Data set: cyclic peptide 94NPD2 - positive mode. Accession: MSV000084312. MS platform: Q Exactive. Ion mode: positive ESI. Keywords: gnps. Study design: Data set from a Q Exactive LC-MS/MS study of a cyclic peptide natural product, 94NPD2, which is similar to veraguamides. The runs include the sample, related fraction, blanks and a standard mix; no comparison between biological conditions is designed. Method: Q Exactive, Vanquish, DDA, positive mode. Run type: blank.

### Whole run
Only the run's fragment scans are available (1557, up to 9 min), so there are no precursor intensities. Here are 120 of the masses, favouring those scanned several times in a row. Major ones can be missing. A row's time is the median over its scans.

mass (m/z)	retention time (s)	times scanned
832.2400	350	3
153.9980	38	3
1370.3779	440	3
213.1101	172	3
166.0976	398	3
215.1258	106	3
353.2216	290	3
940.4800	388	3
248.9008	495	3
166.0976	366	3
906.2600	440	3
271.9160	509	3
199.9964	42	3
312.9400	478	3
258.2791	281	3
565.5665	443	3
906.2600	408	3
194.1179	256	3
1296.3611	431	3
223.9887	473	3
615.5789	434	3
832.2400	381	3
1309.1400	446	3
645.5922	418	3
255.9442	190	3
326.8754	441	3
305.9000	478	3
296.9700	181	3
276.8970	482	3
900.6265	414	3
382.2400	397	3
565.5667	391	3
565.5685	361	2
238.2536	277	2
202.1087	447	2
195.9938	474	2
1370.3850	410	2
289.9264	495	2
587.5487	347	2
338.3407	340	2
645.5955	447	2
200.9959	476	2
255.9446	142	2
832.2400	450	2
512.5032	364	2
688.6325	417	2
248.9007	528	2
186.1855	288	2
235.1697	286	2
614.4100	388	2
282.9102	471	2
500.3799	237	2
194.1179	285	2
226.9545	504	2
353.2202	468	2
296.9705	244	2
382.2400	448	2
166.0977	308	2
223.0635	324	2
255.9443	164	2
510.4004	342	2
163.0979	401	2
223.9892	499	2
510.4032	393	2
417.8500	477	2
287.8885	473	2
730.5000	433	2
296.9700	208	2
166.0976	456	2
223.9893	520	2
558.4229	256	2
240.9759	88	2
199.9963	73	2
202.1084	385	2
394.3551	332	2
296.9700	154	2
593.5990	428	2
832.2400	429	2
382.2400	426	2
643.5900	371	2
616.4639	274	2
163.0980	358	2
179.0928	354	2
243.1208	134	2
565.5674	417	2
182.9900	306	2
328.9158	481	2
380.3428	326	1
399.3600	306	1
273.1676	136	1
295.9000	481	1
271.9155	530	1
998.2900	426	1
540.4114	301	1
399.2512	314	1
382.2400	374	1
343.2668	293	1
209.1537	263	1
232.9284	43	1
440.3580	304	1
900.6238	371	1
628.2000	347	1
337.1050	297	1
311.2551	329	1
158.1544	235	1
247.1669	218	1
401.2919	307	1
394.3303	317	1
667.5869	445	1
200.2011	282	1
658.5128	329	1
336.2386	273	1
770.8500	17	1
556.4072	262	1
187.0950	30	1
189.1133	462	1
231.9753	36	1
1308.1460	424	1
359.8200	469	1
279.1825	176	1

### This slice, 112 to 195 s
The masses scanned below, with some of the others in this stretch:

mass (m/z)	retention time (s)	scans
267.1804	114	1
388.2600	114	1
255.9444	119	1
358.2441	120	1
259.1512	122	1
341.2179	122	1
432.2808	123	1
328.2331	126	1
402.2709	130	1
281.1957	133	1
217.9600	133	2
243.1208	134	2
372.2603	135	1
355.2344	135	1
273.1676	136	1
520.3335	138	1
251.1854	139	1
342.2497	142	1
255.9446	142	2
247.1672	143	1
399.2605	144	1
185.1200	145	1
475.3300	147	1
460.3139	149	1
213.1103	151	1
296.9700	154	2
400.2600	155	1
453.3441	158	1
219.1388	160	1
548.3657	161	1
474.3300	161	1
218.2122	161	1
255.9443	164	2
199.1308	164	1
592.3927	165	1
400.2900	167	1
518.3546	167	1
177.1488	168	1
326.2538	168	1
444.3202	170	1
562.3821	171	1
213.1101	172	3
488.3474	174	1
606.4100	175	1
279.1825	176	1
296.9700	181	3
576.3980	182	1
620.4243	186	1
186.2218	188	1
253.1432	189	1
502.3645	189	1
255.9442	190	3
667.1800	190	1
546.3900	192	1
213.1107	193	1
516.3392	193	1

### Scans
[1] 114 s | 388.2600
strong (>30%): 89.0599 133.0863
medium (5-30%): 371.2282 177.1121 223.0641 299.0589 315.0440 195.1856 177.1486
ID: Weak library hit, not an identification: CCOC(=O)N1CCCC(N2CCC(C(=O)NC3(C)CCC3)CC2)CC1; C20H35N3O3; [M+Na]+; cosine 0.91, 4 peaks. Formula: undetermined. By mass alone: 89.0599 C4H9O2+. Often a marker: 89.0599 (polyethylene glycol unit); isomers are possible.

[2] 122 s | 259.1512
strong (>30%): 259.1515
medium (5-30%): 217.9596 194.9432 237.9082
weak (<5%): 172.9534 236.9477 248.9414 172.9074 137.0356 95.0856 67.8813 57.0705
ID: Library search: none. Formula: undetermined. By mass alone: 95.0856 C7H11+, 57.0705 C4H9+.

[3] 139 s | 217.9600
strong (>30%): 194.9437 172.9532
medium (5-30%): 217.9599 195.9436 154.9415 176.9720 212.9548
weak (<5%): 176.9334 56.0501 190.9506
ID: Reads as inorganic or metal-containing ion.

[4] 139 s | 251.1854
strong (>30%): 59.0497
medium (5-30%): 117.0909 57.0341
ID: [M+H]+ of C12H26O5; best candidate, uncertain: Tetrapropylene glycol, CC(O)COC(C)COC(C)COC(C)CO. Class: Organooxygen compounds.
Ranked candidates for C12H26O5 [M+H]+:
Tetrapropylene glycol, CC(O)COC(C)COC(C)COC(C)CO 0.52
CC(O)COCC(C)OC(C)COCC(C)O 0.07
1-[2-[2-(2-hydroxypropoxy)propoxy]propoxy]propan-2-ol, CC(O)COCC(C)OCC(C)OCC(C)O 0.06
3-[3-[3-(3-hydroxypropoxy)propoxy]propoxy]propan-1-ol, OCCCOCCCOCCCOCCCO 0.04
other 0.31
Annotated peaks:
117.0909: C6H13O2+
59.0497: C3H7O+
57.0341: C3H5O+

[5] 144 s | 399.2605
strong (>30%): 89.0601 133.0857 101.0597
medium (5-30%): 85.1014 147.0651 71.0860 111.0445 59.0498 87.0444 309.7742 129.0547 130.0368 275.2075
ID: Ion formula probably C18H39O9+.
Ranked candidates for C18H38O9 [M+H]+:
CC(O)COC(C)COCCOCCOCCOCCOCCOCCO (in silico) 0.06
COCCOCCOCCOCCOCCOCCOCCOCCOC 0.06
other 0.88
Annotated peaks:
147.0651: C6H11O4+
133.0857: C6H13O3+
129.0547: C6H9O3+
111.0445: C6H7O2+
101.0597: C5H9O2+
89.0601: C4H9O2+
87.0444: C4H7O2+
85.1014: C6H13+
71.0860: C5H11+
59.0498: C3H7O+

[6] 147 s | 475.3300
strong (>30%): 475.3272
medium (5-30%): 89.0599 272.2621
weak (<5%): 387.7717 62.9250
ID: Ion formula C24H44N4NaO4+; adduct and structure open. This ion alone may not settle the call.

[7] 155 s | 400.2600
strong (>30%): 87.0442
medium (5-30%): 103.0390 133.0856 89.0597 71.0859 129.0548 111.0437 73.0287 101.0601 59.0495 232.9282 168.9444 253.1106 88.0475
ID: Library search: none. Formula: undetermined. By mass alone: 103.0390 C4H7O3+, 89.0597 C4H9O2+, 87.0442 C4H7O2+, 73.0287 C3H5O2+, 71.0859 C5H11+, 59.0495 C3H7O+.

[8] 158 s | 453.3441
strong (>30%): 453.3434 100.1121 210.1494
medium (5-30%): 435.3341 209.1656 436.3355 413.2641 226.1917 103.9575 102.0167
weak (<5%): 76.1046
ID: Ion formula probably C24H45N4O4+.
Annotated peaks:
453.3434: C24H45N4O4+ (precursor)
435.3341: C24H43N4O3+
226.1917: C12H24N3O+
210.1494: C12H20NO2+
209.1656: C12H21N2O+
100.1121: C6H14N+

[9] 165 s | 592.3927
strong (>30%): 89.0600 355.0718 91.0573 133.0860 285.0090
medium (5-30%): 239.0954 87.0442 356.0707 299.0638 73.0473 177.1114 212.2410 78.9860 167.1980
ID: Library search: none. Formula: undetermined. By mass alone: 89.0600 C4H9O2+, 87.0442 C4H7O2+. Often a marker: 89.0600 (polyethylene glycol unit); isomers are possible.

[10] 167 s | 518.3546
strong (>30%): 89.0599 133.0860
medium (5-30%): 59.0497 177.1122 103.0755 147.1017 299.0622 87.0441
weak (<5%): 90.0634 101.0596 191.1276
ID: Likely formula C23H48O11 ([M+NH4]+, ion C23H52NO11+).
Annotated peaks:
191.1276: C9H19O4+
177.1122: C8H17O4+
147.1017: C7H15O3+
133.0860: C6H13O3+
103.0755: C5H11O2+
101.0596: C5H9O2+
89.0599: C4H9O2+
87.0441: C4H7O2+
59.0497: C3H7O+

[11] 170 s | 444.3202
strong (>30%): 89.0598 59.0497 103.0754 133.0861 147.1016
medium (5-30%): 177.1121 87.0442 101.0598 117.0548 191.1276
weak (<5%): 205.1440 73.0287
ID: Likely formula C20H42O9 ([M+NH4]+, ion C20H46NO9+).
Annotated peaks:
205.1440: C10H21O4+
191.1276: C9H19O4+
177.1121: C8H17O4+
147.1016: C7H15O3+
133.0861: C6H13O3+
117.0548: C5H9O3+
103.0754: C5H11O2+
101.0598: C5H9O2+
89.0598: C4H9O2+
87.0442: C4H7O2+
73.0287: C3H5O2+
59.0497: C3H7O+

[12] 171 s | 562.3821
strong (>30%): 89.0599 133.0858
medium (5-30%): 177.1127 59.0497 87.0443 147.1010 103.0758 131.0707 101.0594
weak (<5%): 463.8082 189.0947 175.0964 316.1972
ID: Likely formula C25H52O12 ([M+NH4]+, ion C25H56NO12+). Class: Organooxygen compounds.
Ranked candidates for C25H52O12 [M+NH4]+:
CC(C)OCCOCCOCCOCCOCCOCCOCCOCCOCCOCCOCCO 0.06
CCOCCOCCOCCOCCOCCOCCOCCOCCOCCOCCOCCOC 0.05
CC(COCCOCCOCCOCCOCCO)OCC(C)OCC(C)OCCOCCOCCO (in silico) 0.04
other 0.85
Annotated peaks:
177.1127: C8H17O4+
175.0964: C8H15O4+
147.1010: C7H15O3+
133.0858: C6H13O3+
131.0707: C6H11O3+
103.0758: C5H11O2+
101.0594: C5H9O2+
89.0599: C4H9O2+
87.0443: C4H7O2+
59.0497: C3H7O+

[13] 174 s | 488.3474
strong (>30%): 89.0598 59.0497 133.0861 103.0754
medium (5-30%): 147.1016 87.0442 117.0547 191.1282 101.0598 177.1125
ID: Likely formula C22H46O10 ([M+NH4]+, ion C22H50NO10+).
Ranked candidates for C22H46O10 [M+NH4]+:
CCCOCCOCCOCCOCCOCCOCCOCCOCCOCCOC 0.28
COCCOCCOCCOCCOCCOCCOCCOCCOCCOC(C)C 0.11
other 0.61
Annotated peaks:
191.1282: C9H19O4+
177.1125: C8H17O4+
147.1016: C7H15O3+
133.0861: C6H13O3+
117.0547: C5H9O3+
103.0754: C5H11O2+
101.0598: C5H9O2+
89.0598: C4H9O2+
87.0442: C4H7O2+
59.0497: C3H7O+

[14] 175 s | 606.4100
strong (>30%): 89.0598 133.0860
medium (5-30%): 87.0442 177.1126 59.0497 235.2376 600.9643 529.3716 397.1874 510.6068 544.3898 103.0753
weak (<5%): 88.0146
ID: Likely formula C27H56O13 ([M+NH4]+, ion C27H60NO13+). Class: Organooxygen compounds.
Annotated peaks:
177.1126: C8H17O4+
133.0860: C6H13O3+
103.0753: C5H11O2+
89.0598: C4H9O2+
87.0442: C4H7O2+
59.0497: C3H7O+

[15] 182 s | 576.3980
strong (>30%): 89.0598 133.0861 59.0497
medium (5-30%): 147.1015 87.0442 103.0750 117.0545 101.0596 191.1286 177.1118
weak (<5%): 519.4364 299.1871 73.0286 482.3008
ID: Likely formula C26H54O12 ([M+NH4]+, ion C26H58NO12+).
Ranked candidates for C26H54O12 [M+NH4]+:
COCCOCCOCCOCCOCCOCCOCCOCCOCCOCCOCCOC(C)C 0.21
CCCOCCOCCOCCOCCOCCOCCOCCOCCOCCOCCOCCOC 0.09
CCCOCCOCCOCCOCC(COCCOCCOCCOC)OCCOCCOCCOC 0.04
other 0.66
Annotated peaks:
299.1871: C16H27O5+
191.1286: C9H19O4+
177.1118: C8H17O4+
147.1015: C7H15O3+
133.0861: C6H13O3+
117.0545: C5H9O3+
103.0750: C5H11O2+
101.0596: C5H9O2+
89.0598: C4H9O2+
87.0442: C4H7O2+
73.0286: C3H5O2+
59.0497: C3H7O+

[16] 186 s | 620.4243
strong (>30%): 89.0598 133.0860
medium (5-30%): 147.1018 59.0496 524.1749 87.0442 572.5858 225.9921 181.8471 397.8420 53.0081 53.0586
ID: Likely formula C28H58O13 ([M+NH4]+, ion C28H62NO13+).
Ranked candidates for C28H58O13 [M+NH4]+:
COCCOCCOCCOCCOCCOCCOCCOCCOCCOCCOCCOCCOC(C)C 0.10
other 0.90
Annotated peaks:
147.1018: C7H15O3+
133.0860: C6H13O3+
89.0598: C4H9O2+
87.0442: C4H7O2+
59.0496: C3H7O+

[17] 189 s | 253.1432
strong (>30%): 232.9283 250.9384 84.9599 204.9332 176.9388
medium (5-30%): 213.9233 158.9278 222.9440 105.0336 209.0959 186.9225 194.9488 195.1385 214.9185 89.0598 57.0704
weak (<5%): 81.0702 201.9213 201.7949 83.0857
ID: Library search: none. Formula: undetermined. By mass alone: 89.0598 C4H9O2+, 57.0704 C4H9+.

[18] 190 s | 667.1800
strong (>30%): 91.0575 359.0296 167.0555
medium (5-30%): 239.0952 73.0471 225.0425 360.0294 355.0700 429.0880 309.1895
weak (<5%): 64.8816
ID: Reads as siloxane background ion.

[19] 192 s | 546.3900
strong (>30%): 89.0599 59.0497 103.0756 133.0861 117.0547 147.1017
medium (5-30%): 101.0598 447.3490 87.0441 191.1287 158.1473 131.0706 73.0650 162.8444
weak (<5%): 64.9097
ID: Ion formula probably C25H56NO11+. Class: Organooxygen compounds.
Ranked candidates for C25H52O11 [M+NH4]+:
CCCCOCCOCCOCCOCCOCCOCCOCCOCCOCCOCCOC 0.24
other 0.76
Annotated peaks:
191.1287: C9H19O4+
147.1017: C7H15O3+
133.0861: C6H13O3+
131.0706: C6H11O3+
117.0547: C5H9O3+
103.0756: C5H11O2+
101.0598: C5H9O2+
89.0599: C4H9O2+
87.0441: C4H7O2+
73.0650: C4H9O+
59.0497: C3H7O+

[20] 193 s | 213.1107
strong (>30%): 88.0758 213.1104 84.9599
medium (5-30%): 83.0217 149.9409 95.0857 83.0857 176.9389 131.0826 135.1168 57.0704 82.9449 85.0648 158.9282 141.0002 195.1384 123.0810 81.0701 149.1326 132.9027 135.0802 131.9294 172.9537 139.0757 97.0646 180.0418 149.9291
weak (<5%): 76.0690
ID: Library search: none. Formula: undetermined. By mass alone: 95.0857 C7H11+, 88.0758 C4H10NO+, 83.0857 C6H11+, 81.0701 C6H9+, 57.0704 C4H9+.

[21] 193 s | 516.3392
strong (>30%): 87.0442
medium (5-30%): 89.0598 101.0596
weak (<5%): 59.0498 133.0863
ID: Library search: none. Candidate ion formulas, none certain: C23H50NO11+, score 0.11. By mass alone: 89.0598 C4H9O2+, 87.0442 C4H7O2+.

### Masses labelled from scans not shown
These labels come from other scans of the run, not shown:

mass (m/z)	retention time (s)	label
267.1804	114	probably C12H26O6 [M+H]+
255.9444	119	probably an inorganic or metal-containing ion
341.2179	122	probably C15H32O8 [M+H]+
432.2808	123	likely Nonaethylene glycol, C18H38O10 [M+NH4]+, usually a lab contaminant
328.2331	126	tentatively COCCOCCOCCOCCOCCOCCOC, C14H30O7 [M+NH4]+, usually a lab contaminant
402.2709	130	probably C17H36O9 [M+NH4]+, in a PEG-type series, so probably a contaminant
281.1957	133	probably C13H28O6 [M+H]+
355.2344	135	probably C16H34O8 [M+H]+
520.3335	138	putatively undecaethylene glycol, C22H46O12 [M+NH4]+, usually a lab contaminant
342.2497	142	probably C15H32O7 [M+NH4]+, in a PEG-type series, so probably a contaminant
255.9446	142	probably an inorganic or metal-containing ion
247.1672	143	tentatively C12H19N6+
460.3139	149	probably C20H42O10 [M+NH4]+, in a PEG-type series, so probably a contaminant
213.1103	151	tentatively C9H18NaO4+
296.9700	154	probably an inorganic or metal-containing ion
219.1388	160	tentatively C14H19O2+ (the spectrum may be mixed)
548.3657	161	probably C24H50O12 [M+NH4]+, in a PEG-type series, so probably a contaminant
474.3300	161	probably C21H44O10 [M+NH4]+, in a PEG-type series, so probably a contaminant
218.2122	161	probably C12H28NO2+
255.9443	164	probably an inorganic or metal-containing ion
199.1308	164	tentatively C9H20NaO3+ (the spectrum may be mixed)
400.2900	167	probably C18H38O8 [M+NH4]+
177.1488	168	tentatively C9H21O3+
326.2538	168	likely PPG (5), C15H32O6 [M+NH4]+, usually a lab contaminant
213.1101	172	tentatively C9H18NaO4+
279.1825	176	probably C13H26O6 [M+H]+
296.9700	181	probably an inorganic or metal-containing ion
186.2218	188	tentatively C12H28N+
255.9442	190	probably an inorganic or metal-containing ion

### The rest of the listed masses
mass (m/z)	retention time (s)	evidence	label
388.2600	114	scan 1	unknown
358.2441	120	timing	probably [M+NH4]+ of the molecule that gives 341.2179 (C15H32O8)
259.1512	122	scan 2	unknown
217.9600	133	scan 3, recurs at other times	probably an inorganic or metal-containing ion (perhaps background, or a peak's tail)
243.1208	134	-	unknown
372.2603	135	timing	probably [M+NH4]+ of the molecule that gives 355.2344 (C16H34O8)
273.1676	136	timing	probably [M+Na]+ of the molecule that gives 251.1854 (tentatively Tetrapropylene glycol), usually a lab contaminant
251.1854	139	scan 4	tentatively Tetrapropylene glycol, C12H26O5 [M+H]+, usually a lab contaminant
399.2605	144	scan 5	tentatively C18H39O9+
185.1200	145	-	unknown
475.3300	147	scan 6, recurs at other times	probably C24H44N4NaO4+ (perhaps background, or a peak's tail)
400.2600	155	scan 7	unknown
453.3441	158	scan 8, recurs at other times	tentatively C24H45N4O4+ (perhaps background, or a peak's tail)
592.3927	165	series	likely an ethoxylated polymer, one of a series 44.026 Da apart in neutral mass
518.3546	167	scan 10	probably C23H48O11 [M+NH4]+, in a PEG-type series, so probably a contaminant
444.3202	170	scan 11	probably C20H42O9 [M+NH4]+, in a PEG-type series, so probably a contaminant
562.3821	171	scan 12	probably C25H52O12 [M+NH4]+, in a PEG-type series, so probably a contaminant
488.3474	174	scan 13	probably C22H46O10 [M+NH4]+, in a PEG-type series, so probably a contaminant
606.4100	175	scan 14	probably C27H56O13 [M+NH4]+, in a PEG-type series, so probably a contaminant
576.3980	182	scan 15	probably C26H54O12 [M+NH4]+, in a PEG-type series, so probably a contaminant
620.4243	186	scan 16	probably C28H58O13 [M+NH4]+, in a PEG-type series, so probably a contaminant
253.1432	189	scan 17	unknown
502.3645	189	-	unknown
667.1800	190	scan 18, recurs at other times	probably a siloxane background ion (perhaps background, or a peak's tail)
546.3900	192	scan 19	tentatively C25H56NO11+
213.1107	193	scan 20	unknown
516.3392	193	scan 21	unknown

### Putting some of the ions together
- At 122 s, 2 masses probably come from one molecule, C15H32O8: 341.2179 [M+H]+ and 358.2441 [M+NH4]+.
- At 135 s, 2 masses probably come from one molecule, C16H34O8: 355.2344 [M+H]+ and 372.2603 [M+NH4]+.
- At 139 s, 2 masses probably come from one molecule, tentatively Tetrapropylene glycol (C12H26O5), usually a lab contaminant: 251.1854 [M+H]+ and 273.1676 [M+Na]+.